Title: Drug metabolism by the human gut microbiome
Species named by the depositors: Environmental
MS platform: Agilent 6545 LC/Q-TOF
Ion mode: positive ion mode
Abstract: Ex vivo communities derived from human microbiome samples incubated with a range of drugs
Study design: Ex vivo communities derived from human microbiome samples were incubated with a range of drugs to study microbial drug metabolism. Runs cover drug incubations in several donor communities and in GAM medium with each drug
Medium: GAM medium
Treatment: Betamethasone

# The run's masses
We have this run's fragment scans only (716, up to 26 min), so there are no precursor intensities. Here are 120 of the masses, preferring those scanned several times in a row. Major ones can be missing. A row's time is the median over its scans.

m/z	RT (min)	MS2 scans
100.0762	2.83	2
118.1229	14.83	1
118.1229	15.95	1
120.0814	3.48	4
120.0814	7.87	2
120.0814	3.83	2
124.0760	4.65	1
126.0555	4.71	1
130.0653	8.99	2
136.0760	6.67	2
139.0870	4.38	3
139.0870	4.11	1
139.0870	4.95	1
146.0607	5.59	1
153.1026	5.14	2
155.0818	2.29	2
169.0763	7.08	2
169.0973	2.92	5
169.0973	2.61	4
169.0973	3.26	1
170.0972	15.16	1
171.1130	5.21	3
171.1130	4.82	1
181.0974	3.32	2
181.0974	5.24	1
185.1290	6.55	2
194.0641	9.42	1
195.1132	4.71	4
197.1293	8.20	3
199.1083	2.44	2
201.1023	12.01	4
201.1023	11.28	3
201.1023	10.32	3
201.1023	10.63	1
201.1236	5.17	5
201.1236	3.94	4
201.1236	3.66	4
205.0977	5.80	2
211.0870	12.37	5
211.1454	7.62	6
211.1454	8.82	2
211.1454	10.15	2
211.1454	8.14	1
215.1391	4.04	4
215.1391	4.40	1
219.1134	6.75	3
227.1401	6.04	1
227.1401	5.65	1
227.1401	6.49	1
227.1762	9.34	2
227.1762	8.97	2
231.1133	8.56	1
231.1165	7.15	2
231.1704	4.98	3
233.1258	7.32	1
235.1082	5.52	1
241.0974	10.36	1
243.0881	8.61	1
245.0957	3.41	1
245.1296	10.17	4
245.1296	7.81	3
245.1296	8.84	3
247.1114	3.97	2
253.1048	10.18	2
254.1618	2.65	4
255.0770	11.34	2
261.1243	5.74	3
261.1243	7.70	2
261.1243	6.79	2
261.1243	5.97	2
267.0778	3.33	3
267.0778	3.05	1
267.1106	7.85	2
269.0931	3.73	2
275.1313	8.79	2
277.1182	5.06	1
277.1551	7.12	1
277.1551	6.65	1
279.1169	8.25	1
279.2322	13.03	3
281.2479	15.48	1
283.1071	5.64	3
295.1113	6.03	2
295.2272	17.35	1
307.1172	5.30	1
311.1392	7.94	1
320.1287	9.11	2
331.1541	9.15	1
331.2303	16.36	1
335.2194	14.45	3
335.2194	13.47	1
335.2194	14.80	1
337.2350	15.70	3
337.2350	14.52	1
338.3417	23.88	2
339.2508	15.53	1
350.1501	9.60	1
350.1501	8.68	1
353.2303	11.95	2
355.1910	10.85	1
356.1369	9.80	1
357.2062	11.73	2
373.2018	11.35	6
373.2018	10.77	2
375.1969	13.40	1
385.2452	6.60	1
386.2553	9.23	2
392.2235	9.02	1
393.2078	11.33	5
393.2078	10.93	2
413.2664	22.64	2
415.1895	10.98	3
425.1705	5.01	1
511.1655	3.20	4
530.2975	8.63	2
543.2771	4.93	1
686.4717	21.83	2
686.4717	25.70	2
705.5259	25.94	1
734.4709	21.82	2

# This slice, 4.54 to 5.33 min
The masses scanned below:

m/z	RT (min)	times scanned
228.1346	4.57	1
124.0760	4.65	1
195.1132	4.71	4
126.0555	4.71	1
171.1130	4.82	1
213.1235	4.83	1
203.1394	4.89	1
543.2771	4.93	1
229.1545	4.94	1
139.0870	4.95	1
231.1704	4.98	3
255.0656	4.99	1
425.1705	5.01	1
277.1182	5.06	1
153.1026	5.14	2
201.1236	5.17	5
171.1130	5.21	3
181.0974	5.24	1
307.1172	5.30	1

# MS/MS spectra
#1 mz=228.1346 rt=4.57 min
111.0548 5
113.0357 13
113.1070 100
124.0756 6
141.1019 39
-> C10H18N3O3+; most likely C10H17N3O3 as [M+H]+. No structure assigned. (p = 0.75). Likely class: Carboxylic acids and derivatives.
Candidates for C10H17N3O3 [M+H]+, with the chance of each:
- CC(C)CC1NC(=O)C(CC(N)=O)NC1=O 10%
- Cordycedipeptide A, CCC(C)C1NC(=O)C(CC(N)=O)NC1=O 8%
- none of these 82%
Annotated peaks:
- 141.1019 C7H13N2O+
- 124.0756 C7H10NO+
- 113.1070 C6H13N2+
- 111.0548 C5H7N2O+

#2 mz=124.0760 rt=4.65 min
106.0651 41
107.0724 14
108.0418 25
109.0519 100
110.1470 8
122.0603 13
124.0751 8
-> C7H10NO+; most likely C7H9NO as [M+H]+. No structure assigned. (p = 0.95).
Candidates for C7H9NO [M+H]+, with the chance of each:
- 4-(Methylamino)phenol, CNc1ccc(O)cc1 13%
- 2-(methylamino)phenol, CNc1ccccc1O 5%
- none of these 82%
Annotated peaks:
- 124.0751 C7H10NO+ (precursor)
- 109.0519 C6H7NO+•
- 107.0724 C7H9N+•
- 106.0651 C7H8N+

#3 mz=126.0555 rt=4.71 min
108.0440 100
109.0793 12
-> Composition C6H8NO2+; not identified further. (p = 0.94).
Annotated peaks:
- 108.0440 C6H6NO+

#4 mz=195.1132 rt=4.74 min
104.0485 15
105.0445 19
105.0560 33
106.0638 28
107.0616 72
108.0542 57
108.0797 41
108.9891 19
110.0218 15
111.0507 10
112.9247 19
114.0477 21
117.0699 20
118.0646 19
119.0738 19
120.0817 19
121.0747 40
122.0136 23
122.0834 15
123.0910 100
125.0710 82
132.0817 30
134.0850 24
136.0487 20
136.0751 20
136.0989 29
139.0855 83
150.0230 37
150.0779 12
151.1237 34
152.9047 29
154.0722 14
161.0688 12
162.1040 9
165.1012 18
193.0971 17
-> C10H15N2O2+; most likely C10H14N2O2 as [M+H]+. No structure assigned.

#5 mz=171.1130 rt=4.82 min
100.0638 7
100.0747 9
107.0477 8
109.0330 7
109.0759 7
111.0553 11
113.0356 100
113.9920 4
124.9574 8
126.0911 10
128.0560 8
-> Ion formula probably C8H15N2O2+. The call may need more than this one scan. (p = 0.84).
Candidates for C8H14N2O2 [M+H]+, with the chance of each:
- 3-methoxy-5-propan-2-yl-2,5-dihydro-1H-pyrazin-6-one, COC1=NC(C(C)C)C(=O)NC1 7%
- 2-methyl-5-propan-2-yl-2,5-dihydropyrazine-3,6-diol, CC1N=C(O)C(C(C)C)N=C1O 6%
- none of these 87%
Annotated peaks:
- 126.0911 C7H12NO+
- 113.0356 C4H5N2O2+
- 111.0553 C5H7N2O+
- 109.0759 C6H9N2+

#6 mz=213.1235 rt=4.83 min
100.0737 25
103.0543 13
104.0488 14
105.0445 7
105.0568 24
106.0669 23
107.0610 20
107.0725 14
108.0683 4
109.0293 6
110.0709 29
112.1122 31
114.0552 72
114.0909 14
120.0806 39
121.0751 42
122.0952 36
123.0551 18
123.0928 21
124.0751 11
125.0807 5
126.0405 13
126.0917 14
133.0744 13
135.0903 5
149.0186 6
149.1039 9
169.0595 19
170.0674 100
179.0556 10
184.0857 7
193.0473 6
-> Ion formula probably C10H17N2O3+.

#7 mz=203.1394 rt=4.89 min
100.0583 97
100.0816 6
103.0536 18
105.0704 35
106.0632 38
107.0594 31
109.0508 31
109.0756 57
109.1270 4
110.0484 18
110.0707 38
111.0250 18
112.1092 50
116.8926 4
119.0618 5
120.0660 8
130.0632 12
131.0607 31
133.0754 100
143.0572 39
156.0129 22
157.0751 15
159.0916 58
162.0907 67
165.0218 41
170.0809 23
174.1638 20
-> Small ions: 120.0660 C4H10NO3+.

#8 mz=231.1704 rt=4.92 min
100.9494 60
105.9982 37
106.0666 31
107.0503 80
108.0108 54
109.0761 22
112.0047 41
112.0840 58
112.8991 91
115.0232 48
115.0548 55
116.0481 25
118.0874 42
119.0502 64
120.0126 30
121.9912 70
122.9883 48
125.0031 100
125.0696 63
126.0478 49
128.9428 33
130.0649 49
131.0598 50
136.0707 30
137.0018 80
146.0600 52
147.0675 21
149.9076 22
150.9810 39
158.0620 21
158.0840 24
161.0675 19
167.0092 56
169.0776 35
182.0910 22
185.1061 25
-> Unknown.

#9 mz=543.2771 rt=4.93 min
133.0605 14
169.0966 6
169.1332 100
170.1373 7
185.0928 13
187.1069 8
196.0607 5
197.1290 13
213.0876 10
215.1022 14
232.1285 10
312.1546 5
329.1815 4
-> C23H39N6O9+; most likely C23H38N6O9 as [M+H]+. No structure assigned. (p = 0.96). Likely class: Polypeptides.
Candidates for C23H38N6O9 [M+H]+, with the chance of each:
- CC(C)C(N)C(=O)NC(CC(=O)O)C(=O)N1CCCC1C(=O)NC(C(=O)NC(CC(N)=O)C(=O)O)C(C)C (in silico) 10%
- none of these 90%
Annotated peaks:
- 312.1546 C14H22N3O5+
- 232.1285 C9H18N3O4+
- 215.1022 C9H15N2O4+
- 197.1290 C10H17N2O2+
- 196.0607 C9H10NO4+
- 187.1069 C8H15N2O3+
- 185.0928 C8H13N2O3+
- 169.1332 C9H17N2O+
- 169.0966 C8H13N2O2+
- 133.0605 C4H9N2O3+

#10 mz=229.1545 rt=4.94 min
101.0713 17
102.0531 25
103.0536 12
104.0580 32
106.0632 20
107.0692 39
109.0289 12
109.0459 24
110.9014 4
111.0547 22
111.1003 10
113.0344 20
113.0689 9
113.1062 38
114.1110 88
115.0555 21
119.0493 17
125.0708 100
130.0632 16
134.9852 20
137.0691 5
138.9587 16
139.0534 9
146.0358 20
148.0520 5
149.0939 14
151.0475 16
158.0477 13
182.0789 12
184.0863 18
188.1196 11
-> Small ions: 125.0708 C6H9N2O+, 113.0344 C4H5N2O2+, 101.0713 C4H9N2O+.

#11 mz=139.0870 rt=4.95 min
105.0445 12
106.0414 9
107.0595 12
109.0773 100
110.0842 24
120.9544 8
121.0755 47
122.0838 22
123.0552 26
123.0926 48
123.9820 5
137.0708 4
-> Ion formula probably C7H11N2O+.

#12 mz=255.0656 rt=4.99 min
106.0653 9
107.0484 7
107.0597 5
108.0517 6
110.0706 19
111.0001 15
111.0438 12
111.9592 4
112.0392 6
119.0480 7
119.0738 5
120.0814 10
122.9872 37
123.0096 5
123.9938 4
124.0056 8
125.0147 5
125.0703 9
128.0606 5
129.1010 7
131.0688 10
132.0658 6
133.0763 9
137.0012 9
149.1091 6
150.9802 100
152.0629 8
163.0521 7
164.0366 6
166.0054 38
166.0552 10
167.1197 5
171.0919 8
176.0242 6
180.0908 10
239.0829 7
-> Small ions: 133.0763 C8H9N2+, 132.0658 C5H10NO3+, 112.0392 C5H6NO2+, 106.0653 C7H8N+.

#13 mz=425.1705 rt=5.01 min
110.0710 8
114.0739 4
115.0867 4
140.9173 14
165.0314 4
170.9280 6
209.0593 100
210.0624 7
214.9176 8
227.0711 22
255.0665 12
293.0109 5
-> Ion formula probably C23H25N2O6+. (p = 0.56).
Candidates for C23H24N2O6 [M+H]+, with the chance of each:
- CCOC(=O)N1CCN(C(=O)COC(=O)c2ccccc2C(=O)c2ccccc2)CC1 10%
- CCOC(=O)N1CCN(C(=O)COC(=O)c2ccc(C(=O)c3ccccc3)cc2)CC1 5%
- CCOC(=O)N1CCN(C(=O)COC(=O)c2oc3c(ccc4ccccc43)c2C)CC1 4%
- none of these 81%
Annotated peaks:
- 227.0711 C14H11O3+
- 209.0593 C14H9O2+
- 115.0867 C5H11N2O+

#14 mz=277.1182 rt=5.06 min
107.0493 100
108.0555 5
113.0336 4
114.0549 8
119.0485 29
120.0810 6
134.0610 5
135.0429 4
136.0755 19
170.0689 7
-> C14H17N2O4+; most likely C14H16N2O4 as [M+H]+. No structure assigned. (p = 0.82).
Candidates for C14H16N2O4 [M+H]+, with the chance of each:
- cyclo(3-Hydroxy-Pro-Tyr), O=C1NC(Cc2ccc(O)cc2)C(=O)N2CC(O)CC12 21%
- none of these 79%
Annotated peaks:
- 136.0755 C8H10NO+
- 134.0610 C8H8NO+
- 120.0810 C8H10N+
- 119.0485 C8H7O+
- 114.0549 C5H8NO2+
- 113.0336 C4H5N2O2+
- 107.0493 C7H7O+

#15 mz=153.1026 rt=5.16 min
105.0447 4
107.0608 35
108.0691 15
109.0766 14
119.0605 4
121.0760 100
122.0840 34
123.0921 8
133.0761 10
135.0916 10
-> Composition C8H13N2O+; not identified further. (p = 0.99).
Annotated peaks:
- 135.0916 C8H11N2+
- 123.0921 C7H11N2+
- 122.0840 C7H10N2+•
- 121.0760 C7H9N2+
- 119.0605 C7H7N2+
- 109.0766 C6H9N2+
- 108.0691 C6H8N2+•
- 107.0608 C6H7N2+
- 105.0447 C6H5N2+

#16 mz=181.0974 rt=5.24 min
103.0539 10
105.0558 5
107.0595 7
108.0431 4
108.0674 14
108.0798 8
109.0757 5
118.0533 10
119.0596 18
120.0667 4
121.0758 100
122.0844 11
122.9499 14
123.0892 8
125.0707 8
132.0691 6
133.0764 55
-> Composition C9H13N2O2+; not identified further. (p = 1.00).
Annotated peaks:
- 133.0764 C8H9N2+
- 125.0707 C6H9N2O+
- 122.0844 C7H10N2+•
- 121.0758 C7H9N2+
- 119.0596 C7H7N2+
- 109.0757 C6H9N2+
- 108.0798 C7H10N+
- 108.0674 C6H8N2+•
- 107.0595 C6H7N2+
- 103.0539 C8H7+

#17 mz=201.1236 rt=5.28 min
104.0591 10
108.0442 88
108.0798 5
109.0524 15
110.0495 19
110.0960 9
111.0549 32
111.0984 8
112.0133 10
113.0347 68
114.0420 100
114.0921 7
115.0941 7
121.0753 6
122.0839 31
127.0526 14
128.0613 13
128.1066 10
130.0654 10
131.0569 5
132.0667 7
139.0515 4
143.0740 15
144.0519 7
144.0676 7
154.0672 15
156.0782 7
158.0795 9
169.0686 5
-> Ion formula probably C9H17N2O3+. (p = 0.83).
Annotated peaks:
- 130.0654 C9H8N+
- 128.1066 C7H14NO+
- 122.0839 C7H10N2+•
- 121.0753 C7H9N2+
- 114.0921 C6H12NO+
- 113.0347 C4H5N2O2+
- 111.0549 C5H7N2O+
- 110.0960 C7H12N+
- 109.0524 C6H7NO+•
- 108.0442 C6H6NO+

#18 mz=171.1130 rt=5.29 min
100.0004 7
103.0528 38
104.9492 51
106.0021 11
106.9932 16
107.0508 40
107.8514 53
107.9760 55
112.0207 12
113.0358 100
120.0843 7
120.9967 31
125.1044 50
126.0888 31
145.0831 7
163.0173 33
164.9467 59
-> C8H15N2O2+; most likely C8H14N2O2 as [M+H]+. No structure assigned. Much of the strong signal is not assigned to this ion.

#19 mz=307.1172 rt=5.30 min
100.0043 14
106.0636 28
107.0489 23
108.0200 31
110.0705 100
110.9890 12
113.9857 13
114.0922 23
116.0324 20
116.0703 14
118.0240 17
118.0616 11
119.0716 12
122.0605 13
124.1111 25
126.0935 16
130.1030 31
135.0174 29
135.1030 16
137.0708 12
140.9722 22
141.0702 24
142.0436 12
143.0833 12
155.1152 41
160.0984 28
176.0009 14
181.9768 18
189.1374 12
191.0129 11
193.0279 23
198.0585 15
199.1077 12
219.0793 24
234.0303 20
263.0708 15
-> Small ions: 141.0702 C11H9+, 137.0708 C7H9N2O+, 122.0605 C7H8NO+, 116.0703 C5H10NO2+, 107.0489 C7H7O+.

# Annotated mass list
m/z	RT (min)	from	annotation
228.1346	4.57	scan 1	probably C10H17N3O3 [M+H]+
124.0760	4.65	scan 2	probably C7H9NO [M+H]+
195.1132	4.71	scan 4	probably C10H14N2O2 [M+H]+
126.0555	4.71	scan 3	C6H8NO2+
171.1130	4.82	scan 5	tentatively C8H15N2O2+
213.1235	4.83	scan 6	tentatively C10H17N2O3+
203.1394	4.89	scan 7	unknown
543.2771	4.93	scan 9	probably C23H38N6O9 [M+H]+
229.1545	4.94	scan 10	unknown
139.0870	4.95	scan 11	tentatively C7H11N2O+
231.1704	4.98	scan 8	unknown
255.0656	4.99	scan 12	unknown
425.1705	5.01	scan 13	tentatively C23H25N2O6+
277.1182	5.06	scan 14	probably C14H16N2O4 [M+H]+
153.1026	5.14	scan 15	C8H13N2O+
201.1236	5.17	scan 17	tentatively C9H17N2O3+
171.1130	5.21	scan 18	probably C8H14N2O2 [M+H]+ (the spectrum may be mixed)
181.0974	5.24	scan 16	C9H13N2O2+
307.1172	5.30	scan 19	unknown